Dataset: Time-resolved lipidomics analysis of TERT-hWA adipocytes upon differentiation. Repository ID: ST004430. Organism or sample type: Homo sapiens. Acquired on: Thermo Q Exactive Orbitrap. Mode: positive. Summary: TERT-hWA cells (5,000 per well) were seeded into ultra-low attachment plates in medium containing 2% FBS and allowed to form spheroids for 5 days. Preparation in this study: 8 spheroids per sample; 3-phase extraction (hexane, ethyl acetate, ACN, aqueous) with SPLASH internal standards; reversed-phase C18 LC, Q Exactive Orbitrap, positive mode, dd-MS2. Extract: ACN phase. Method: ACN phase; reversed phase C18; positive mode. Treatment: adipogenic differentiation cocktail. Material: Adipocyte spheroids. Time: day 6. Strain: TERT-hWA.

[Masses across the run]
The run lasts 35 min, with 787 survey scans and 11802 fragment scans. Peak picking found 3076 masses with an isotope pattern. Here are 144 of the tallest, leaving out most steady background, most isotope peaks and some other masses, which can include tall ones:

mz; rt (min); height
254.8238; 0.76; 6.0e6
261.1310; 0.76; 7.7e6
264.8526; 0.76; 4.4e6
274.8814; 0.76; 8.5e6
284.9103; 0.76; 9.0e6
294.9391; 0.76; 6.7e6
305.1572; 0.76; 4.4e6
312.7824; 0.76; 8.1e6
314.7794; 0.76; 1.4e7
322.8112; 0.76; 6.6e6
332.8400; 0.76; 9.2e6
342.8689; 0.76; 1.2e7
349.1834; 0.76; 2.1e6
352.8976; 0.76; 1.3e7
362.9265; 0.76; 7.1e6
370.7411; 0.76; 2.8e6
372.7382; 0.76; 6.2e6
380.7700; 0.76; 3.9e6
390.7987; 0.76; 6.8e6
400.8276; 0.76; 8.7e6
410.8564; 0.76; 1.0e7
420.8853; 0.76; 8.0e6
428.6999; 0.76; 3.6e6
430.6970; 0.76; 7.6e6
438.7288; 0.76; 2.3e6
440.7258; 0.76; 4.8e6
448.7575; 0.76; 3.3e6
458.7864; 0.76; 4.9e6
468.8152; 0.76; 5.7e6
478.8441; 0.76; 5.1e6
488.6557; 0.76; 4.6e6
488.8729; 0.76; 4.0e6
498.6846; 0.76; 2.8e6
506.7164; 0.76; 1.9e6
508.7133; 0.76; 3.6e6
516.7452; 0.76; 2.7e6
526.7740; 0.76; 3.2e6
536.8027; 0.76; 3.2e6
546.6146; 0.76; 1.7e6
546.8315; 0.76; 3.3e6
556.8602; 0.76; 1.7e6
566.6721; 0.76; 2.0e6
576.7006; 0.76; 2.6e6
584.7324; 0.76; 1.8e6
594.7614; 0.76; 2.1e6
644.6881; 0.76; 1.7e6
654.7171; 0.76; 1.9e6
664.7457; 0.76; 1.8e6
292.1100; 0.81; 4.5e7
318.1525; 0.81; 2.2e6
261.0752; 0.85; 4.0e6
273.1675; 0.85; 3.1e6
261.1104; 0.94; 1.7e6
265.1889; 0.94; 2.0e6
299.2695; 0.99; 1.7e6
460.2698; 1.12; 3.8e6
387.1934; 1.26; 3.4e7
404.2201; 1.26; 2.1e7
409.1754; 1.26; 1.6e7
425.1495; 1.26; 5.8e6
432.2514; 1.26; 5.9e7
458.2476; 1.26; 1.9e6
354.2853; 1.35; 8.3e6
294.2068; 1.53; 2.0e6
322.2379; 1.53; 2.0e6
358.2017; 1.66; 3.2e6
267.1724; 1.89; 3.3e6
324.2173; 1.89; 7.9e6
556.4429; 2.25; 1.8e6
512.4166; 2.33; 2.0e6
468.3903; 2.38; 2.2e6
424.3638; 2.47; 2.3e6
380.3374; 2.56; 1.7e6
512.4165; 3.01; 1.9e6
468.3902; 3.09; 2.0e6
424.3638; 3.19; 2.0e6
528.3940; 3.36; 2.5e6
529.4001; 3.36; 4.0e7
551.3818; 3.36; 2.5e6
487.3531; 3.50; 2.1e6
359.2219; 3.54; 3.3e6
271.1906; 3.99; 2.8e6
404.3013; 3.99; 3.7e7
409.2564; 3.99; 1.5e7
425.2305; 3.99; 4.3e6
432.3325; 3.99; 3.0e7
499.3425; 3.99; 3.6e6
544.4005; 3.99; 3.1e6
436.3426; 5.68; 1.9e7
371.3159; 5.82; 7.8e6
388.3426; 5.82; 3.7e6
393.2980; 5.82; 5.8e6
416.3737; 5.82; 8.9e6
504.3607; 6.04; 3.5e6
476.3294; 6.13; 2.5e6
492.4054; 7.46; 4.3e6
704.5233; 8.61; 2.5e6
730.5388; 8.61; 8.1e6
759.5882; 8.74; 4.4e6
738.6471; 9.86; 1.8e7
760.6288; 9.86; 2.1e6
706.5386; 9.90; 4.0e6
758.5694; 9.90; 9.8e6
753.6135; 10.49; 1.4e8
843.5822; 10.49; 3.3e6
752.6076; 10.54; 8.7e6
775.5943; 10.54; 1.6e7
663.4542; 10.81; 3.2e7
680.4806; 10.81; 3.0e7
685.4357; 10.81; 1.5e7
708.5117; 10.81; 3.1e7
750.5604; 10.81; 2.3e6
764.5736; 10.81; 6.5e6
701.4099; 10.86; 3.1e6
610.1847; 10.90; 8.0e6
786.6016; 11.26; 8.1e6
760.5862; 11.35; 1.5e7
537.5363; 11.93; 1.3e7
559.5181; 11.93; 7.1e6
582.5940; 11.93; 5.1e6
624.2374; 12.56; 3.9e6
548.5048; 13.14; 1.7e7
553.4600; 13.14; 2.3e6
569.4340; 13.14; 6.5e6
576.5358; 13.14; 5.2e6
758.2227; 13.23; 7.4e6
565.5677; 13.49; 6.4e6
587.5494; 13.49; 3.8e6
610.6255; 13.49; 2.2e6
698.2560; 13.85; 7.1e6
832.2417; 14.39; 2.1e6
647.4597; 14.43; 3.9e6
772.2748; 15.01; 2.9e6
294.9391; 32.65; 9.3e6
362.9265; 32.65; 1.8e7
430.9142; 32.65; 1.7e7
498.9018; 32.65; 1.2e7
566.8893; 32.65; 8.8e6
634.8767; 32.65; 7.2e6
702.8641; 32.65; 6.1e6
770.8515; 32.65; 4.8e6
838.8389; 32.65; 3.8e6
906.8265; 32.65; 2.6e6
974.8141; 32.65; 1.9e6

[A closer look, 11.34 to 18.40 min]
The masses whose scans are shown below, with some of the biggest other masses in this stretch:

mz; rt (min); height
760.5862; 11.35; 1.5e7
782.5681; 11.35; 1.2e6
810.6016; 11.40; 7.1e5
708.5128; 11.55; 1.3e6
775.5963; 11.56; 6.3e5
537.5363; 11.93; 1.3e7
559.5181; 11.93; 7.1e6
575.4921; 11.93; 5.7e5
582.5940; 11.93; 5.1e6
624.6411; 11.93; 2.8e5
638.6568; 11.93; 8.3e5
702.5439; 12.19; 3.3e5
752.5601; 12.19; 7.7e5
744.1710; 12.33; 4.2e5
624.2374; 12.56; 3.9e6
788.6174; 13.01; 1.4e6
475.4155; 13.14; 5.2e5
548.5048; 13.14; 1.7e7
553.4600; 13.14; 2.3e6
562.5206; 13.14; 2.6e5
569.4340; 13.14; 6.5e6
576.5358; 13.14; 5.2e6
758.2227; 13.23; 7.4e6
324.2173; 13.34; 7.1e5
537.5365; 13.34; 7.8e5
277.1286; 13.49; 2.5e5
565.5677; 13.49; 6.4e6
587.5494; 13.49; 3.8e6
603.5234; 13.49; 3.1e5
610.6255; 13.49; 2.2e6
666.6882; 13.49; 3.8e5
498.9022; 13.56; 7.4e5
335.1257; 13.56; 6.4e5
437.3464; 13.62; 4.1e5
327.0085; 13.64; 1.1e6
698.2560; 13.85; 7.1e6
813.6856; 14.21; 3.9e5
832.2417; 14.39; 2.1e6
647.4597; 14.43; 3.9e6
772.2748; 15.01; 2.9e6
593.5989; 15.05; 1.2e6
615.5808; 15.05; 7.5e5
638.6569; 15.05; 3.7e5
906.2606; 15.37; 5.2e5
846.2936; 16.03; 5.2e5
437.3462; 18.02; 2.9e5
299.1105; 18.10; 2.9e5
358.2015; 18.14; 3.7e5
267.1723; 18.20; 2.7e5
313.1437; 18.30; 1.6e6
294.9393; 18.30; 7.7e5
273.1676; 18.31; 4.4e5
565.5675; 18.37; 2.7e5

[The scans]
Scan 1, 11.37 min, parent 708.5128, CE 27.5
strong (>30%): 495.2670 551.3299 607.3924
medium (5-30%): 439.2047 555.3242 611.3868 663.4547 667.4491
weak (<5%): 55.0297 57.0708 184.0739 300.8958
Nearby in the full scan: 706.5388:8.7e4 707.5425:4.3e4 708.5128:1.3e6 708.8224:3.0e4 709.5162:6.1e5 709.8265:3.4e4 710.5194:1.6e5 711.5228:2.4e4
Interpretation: Tentative formulas, best first: C44H71NO4P+, score 0.34. Losses from the precursor: C2H7N to 663.4547.

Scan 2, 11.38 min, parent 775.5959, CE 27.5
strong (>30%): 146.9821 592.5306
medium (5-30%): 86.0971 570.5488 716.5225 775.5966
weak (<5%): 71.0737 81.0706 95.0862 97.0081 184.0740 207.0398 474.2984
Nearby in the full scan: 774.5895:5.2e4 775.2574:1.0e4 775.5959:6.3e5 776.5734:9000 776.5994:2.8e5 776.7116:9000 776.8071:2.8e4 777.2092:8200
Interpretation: Tentative composition C42H84N2O8P+. This ion alone may not settle the call. Estimated probability 0.63.
Annotated peaks: 86.0971 C5H12N+; 184.0740 C5H15NO4P+; 207.0398 C9H7N2O4+; 570.5488 C38H70N2O+•; 592.5306 C37H70NO4+; 716.5225 C39H75NO8P+ loss of C3H9N; 775.5966 C42H84N2O8P+ (precursor)

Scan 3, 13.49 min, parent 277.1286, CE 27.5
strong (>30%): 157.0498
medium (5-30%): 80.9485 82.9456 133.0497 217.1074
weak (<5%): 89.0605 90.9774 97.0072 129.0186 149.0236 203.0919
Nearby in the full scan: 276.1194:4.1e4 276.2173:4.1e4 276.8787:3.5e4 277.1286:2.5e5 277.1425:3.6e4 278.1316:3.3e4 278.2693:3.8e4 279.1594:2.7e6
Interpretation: [M+H]+ of C12H20O7, probably Triethyl citrate, CCOC(=O)CC(O)(CC(=O)OCC)C(=O)OCC. Estimated probability 0.88.
Annotated peaks: 129.0186 C5H5O4+; 133.0497 C5H9O4+; 149.0236 C8H5O3+; 157.0498 C7H9O4+; 217.1074 C10H17O5+ loss of C2H4O2
Ranked candidates for C12H20O7 [M+H]+: Triethyl citrate, CCOC(=O)CC(O)(CC(=O)OCC)C(=O)OCC (88%); something else (12%)

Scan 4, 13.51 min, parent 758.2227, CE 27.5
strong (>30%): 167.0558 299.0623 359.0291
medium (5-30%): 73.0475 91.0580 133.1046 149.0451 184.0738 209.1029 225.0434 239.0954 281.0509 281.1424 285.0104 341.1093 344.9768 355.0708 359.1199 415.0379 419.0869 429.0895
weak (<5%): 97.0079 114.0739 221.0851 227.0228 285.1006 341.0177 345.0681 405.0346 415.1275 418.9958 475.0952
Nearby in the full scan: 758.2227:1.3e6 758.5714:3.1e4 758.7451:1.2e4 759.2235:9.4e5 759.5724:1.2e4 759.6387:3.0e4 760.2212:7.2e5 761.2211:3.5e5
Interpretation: Reads as siloxane background ion. Estimated probability 0.95.

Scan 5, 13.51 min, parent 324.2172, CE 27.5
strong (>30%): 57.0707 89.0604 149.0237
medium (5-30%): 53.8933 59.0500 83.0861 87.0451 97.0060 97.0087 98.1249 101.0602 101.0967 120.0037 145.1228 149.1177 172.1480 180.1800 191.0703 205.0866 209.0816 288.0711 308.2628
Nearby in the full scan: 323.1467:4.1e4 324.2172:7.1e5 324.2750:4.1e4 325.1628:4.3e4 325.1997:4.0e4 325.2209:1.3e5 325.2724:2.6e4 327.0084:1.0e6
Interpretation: Ion C18H30NO4+, likely [M+NH4]+ of C18H26O4; structure open. Estimated probability 0.71.
Annotated peaks: 57.0707 C4H9+; 59.0500 C3H7O+; 83.0861 C6H11+; 87.0451 C4H7O2+; 101.0602 C5H9O2+; 101.0967 C6H13O+; 145.1228 C8H17O2+; 149.0237 C8H5O3+; 149.1177 C7H17O3+; 209.0816 C11H13O4+
Ranked candidates for C18H26O4 [M+NH4]+: 2-O-heptyl 1-O-propyl benzene-1,2-dicarboxylate, CCCCCCCOC(=O)c1ccccc1C(=O)OCCC (16%); CCCOC(=O)c1ccccc1C(=O)OC(C(C)C)C(C)C (6%); 4-O-heptyl 1-O-propyl benzene-1,4-dicarboxylate, CCCCCCCOC(=O)c1ccc(C(=O)OCCC)cc1 (5%); 3-O-heptyl 1-O-propyl benzene-1,3-dicarboxylate, CCCCCCCOC(=O)c1cccc(C(=O)OCCC)c1 (3%); something else (70%)

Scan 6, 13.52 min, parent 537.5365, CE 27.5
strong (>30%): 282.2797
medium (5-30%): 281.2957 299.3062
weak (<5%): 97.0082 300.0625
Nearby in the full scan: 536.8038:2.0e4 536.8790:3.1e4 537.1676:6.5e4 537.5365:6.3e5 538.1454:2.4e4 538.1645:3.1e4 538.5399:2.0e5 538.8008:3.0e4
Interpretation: [M+H]+ of C34H68N2O2; probably N-[2-(hexadecanoylamino)ethyl]hexadecanamide, CCCCCCCCCCCCCCCC(=O)NCCNC(=O)CCCCCCCCCCCCCCC or a near isomer. Estimated probability 0.73. Class: Fatty Acyls.
Annotated peaks: 281.2957 C18H37N2+; 282.2797 C18H36NO+; 299.3062 C18H39N2O+

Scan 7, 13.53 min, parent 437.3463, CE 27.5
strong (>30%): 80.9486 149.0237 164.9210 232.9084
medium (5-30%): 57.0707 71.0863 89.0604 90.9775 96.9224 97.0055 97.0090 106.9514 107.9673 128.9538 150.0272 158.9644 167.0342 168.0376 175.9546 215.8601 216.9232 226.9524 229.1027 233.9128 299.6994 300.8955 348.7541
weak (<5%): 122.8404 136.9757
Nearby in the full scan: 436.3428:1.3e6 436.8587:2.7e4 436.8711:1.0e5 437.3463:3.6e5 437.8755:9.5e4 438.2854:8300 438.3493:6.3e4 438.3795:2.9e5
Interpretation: The ion is C26H46NO4+. The selected precursor is its M+1 isotope peak.

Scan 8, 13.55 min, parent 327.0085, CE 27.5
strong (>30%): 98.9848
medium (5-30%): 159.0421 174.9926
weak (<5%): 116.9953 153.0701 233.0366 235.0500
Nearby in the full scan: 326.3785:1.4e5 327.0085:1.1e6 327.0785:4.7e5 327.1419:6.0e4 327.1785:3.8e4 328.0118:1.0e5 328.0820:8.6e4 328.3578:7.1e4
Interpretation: Tentative composition C9H19Cl3O4P+.

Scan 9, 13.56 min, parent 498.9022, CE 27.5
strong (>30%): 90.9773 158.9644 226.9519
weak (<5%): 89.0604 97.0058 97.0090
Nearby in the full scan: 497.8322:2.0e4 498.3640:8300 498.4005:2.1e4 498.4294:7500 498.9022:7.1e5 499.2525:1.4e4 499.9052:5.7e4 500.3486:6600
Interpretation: Reads as salt cluster ion. Estimated probability 0.96.

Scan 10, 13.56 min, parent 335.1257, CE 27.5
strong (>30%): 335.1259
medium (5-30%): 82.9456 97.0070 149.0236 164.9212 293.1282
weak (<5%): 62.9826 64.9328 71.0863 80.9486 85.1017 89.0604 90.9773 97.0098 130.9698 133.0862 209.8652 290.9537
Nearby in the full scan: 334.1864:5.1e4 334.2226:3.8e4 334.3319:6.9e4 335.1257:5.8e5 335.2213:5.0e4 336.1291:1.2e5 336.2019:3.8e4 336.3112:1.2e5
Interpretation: The ion is C19H20NaO4+. This ion alone may not settle the call.

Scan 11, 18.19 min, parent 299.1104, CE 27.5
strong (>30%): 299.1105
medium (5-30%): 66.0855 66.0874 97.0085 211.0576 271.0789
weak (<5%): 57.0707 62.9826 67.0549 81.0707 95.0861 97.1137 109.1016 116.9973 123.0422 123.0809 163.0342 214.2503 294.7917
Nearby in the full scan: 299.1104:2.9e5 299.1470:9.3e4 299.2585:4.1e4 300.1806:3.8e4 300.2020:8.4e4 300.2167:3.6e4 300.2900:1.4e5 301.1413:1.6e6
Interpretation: The ion is C12H20NaO7+.

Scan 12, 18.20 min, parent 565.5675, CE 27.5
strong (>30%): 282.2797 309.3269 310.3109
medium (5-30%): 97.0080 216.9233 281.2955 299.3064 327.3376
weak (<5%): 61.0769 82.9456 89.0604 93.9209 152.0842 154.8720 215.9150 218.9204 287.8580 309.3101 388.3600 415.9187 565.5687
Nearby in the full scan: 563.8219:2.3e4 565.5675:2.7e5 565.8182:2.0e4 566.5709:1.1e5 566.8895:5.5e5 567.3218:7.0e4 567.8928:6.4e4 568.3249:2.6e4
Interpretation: [M+H]+ of C36H72N2O2; probably N-[2-(hexadecanoylamino)ethyl]octadecanamide, CCCCCCCCCCCCCCCCCC(=O)NCCNC(=O)CCCCCCCCCCCCCCC or a near isomer. Estimated probability 0.73.
Annotated peaks: 281.2955 C18H37N2+; 282.2797 C18H36NO+; 299.3064 C18H39N2O+; 309.3269 C20H41N2+; 310.3109 C20H40NO+; 327.3376 C20H43N2O+; 565.5687 C36H73N2O2+ (precursor)

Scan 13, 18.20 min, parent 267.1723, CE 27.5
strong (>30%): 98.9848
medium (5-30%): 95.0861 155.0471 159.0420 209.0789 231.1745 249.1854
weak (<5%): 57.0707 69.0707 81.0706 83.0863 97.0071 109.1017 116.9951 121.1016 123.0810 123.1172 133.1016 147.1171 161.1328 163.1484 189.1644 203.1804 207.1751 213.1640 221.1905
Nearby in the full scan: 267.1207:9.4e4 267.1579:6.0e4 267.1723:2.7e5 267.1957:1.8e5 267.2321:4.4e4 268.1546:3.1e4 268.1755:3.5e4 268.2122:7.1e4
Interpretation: [M+H]+ of C12H27O4P; probably Tributyl phosphate, CCCCOP(=O)(OCCCC)OCCCC or a near isomer. Estimated probability 0.71. The spectrum may be mixed.
Annotated peaks: 57.0707 C4H9+; 95.0861 C7H11+; 98.9848 H4O4P+; 155.0471 C4H12O4P+
Ranked candidates for C12H27O4P [M+H]+: Tributyl phosphate, CCCCOP(=O)(OCCCC)OCCCC (38%); Triisobutyl phosphate, CC(C)COP(=O)(OCC(C)C)OCC(C)C (4%); something else (58%)

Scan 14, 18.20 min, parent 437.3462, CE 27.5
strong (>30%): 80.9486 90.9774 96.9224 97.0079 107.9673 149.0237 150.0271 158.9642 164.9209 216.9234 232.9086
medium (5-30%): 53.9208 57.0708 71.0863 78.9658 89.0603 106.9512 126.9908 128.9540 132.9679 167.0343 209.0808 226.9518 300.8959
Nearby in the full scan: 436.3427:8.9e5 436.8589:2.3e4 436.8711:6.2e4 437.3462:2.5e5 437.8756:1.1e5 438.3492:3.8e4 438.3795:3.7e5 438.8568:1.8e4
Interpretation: The ion is C26H46NO4+. The selected precursor is its M+1 isotope peak.

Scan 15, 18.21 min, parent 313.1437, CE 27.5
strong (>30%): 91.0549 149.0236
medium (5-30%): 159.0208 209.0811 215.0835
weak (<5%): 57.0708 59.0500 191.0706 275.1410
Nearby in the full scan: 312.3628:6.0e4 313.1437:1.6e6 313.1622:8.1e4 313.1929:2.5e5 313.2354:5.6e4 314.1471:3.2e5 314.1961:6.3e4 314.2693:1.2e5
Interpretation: [M+H]+ of C19H20O4; probably Benzyl butyl phthalate, CCCCOC(=O)c1ccccc1C(=O)OCc1ccccc1 or a near isomer. Estimated probability 0.83.
Annotated peaks: 91.0549 C7H7+; 149.0236 C8H5O3+; 191.0706 C11H11O3+; 209.0811 C11H13O4+

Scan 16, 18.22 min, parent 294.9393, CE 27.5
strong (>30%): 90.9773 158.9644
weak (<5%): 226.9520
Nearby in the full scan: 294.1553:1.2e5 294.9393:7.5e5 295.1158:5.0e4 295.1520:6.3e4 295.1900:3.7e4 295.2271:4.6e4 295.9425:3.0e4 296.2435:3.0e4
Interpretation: Reads as salt cluster ion. Estimated probability 0.80.

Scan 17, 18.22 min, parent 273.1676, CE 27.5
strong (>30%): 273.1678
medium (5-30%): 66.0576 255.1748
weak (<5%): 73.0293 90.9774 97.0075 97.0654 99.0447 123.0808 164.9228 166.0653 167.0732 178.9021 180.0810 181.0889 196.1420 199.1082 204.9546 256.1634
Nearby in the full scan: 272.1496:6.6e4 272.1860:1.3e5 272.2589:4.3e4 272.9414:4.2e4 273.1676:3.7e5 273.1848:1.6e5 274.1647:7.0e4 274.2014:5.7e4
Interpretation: The ion is C12H26NaO5+. This ion alone may not settle the call.

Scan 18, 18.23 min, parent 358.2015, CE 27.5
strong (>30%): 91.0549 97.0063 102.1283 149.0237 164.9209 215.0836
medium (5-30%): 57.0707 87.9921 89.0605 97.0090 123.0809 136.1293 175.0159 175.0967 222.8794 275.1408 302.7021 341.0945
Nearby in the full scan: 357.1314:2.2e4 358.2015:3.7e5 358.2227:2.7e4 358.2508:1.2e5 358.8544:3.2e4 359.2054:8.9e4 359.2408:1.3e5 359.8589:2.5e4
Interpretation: Tentative composition C21H28NO4+. This scan alone may not settle the call.

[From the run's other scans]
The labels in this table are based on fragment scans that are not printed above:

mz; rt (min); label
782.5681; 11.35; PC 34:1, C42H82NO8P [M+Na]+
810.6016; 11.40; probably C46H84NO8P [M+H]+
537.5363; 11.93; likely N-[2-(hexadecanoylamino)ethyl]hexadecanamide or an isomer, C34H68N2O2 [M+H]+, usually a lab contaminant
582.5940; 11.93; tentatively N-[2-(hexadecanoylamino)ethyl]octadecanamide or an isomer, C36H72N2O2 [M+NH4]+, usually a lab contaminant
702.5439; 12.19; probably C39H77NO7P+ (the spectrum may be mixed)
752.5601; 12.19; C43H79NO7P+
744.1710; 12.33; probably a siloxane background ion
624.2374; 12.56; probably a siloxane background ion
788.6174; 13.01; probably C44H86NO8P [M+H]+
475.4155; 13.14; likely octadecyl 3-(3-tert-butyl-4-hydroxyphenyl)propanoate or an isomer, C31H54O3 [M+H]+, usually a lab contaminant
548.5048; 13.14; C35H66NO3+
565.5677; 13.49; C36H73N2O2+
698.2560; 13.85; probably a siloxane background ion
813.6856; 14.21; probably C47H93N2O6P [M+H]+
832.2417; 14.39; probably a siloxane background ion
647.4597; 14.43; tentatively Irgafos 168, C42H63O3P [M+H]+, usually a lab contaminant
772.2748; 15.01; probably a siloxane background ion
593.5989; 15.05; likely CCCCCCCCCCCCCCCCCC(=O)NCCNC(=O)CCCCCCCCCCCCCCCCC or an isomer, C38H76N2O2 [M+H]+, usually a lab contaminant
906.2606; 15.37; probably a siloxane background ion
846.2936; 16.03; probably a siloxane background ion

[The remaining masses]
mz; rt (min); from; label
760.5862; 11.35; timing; probably [M+H]+ of the molecule that gives 782.5681 (PC 34:1)
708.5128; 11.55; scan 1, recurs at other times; no label (perhaps background, or a peak's tail)
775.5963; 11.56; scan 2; tentatively C42H84N2O8P+
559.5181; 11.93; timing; probably [M+Na]+ of the molecule that gives 537.5363 (likely N-[2-(hexadecanoylamino)ethyl]hexadecanamide or an isomer), usually a lab contaminant
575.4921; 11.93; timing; probably [M+K]+ of the molecule that gives 537.5363 (likely N-[2-(hexadecanoylamino)ethyl]hexadecanamide or an isomer), usually a lab contaminant
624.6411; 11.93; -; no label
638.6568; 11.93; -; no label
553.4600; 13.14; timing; probably [M+Na]+ of the molecule that gives 548.5048 (C35H62O3)
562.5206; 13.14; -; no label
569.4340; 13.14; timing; probably [M+K]+ of the molecule that gives 548.5048 (C35H62O3)
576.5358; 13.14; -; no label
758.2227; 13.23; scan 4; probably a siloxane background ion
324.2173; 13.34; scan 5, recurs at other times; probably C18H26O4 [M+NH4]+ (perhaps background, or a peak's tail)
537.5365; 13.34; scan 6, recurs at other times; likely N-[2-(hexadecanoylamino)ethyl]hexadecanamide or an isomer, C34H68N2O2 [M+H]+, usually a lab contaminant (perhaps background, or a peak's tail)
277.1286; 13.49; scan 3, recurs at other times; likely Triethyl citrate, C12H20O7 [M+H]+, usually a lab contaminant (perhaps background, or a peak's tail)
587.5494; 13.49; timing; probably [M+Na]+ of the molecule that gives 565.5677 (C36H72N2O2)
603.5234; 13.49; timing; probably [M+K]+ of the molecule that gives 565.5677 (C36H72N2O2)
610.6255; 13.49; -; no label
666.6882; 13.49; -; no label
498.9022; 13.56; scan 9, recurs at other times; probably a salt cluster ion (perhaps background, or a peak's tail)
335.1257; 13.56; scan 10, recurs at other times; probably C19H20NaO4+ (perhaps background, or a peak's tail)
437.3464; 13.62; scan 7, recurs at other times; perhaps an isotope peak of C26H46NO4+ (perhaps background, or a peak's tail)
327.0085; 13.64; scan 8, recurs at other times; tentatively C9H19Cl3O4P+ (perhaps background, or a peak's tail)
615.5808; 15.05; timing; probably [M+Na]+ of the molecule that gives 593.5989 (C38H76N2O2), usually a lab contaminant
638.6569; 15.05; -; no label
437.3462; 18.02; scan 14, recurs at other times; perhaps an isotope peak of C26H46NO4+ (perhaps background, or a peak's tail)
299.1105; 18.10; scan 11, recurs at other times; probably C12H20NaO7+ (perhaps background, or a peak's tail)
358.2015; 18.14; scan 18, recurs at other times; tentatively C21H28NO4+ (perhaps background, or a peak's tail)
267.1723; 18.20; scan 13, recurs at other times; likely Tributyl phosphate or an isomer, C12H27O4P [M+H]+ (the spectrum may be mixed), usually a lab contaminant (perhaps background, or a peak's tail)
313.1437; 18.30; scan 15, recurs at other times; likely Benzyl butyl phthalate or an isomer, C19H20O4 [M+H]+, usually a lab contaminant (perhaps background, or a peak's tail)
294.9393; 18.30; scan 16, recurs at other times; probably a salt cluster ion (perhaps background, or a peak's tail)
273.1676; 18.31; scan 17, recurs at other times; probably C12H26NaO5+ (perhaps background, or a peak's tail)
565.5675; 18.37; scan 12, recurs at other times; likely N-[2-(hexadecanoylamino)ethyl]octadecanamide or an isomer, C36H72N2O2 [M+H]+, usually a lab contaminant (perhaps background, or a peak's tail)

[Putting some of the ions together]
- At 11.35 min, 2 masses probably come from one molecule, PC 34:1 (C42H82NO8P): 782.5681 [M+Na]+ and 760.5862 [M+H]+.
- At 11.93 min, 3 masses probably come from one molecule, likely N-[2-(hexadecanoylamino)ethyl]hexadecanamide or an isomer (C34H68N2O2), usually a lab contaminant: 537.5363 [M+H]+, 559.5181 [M+Na]+ and 575.4921 [M+K]+.
- At 13.14 min, 3 masses probably come from one molecule, C35H62O3: 548.5048 [M+NH4]+, 553.4600 [M+Na]+ and 569.4340 [M+K]+.
- At 13.49 min, 3 masses probably come from one molecule, C36H72N2O2: 565.5677 [M+H]+, 587.5494 [M+Na]+ and 603.5234 [M+K]+.
- At 15.05 min, 2 masses probably come from one molecule, likely CCCCCCCCCCCCCCCCCC(=O)NCCNC(=O)CCCCCCCCCCCCCCCCC or an isomer (C38H76N2O2), usually a lab contaminant: 593.5989 [M+H]+ and 615.5808 [M+Na]+.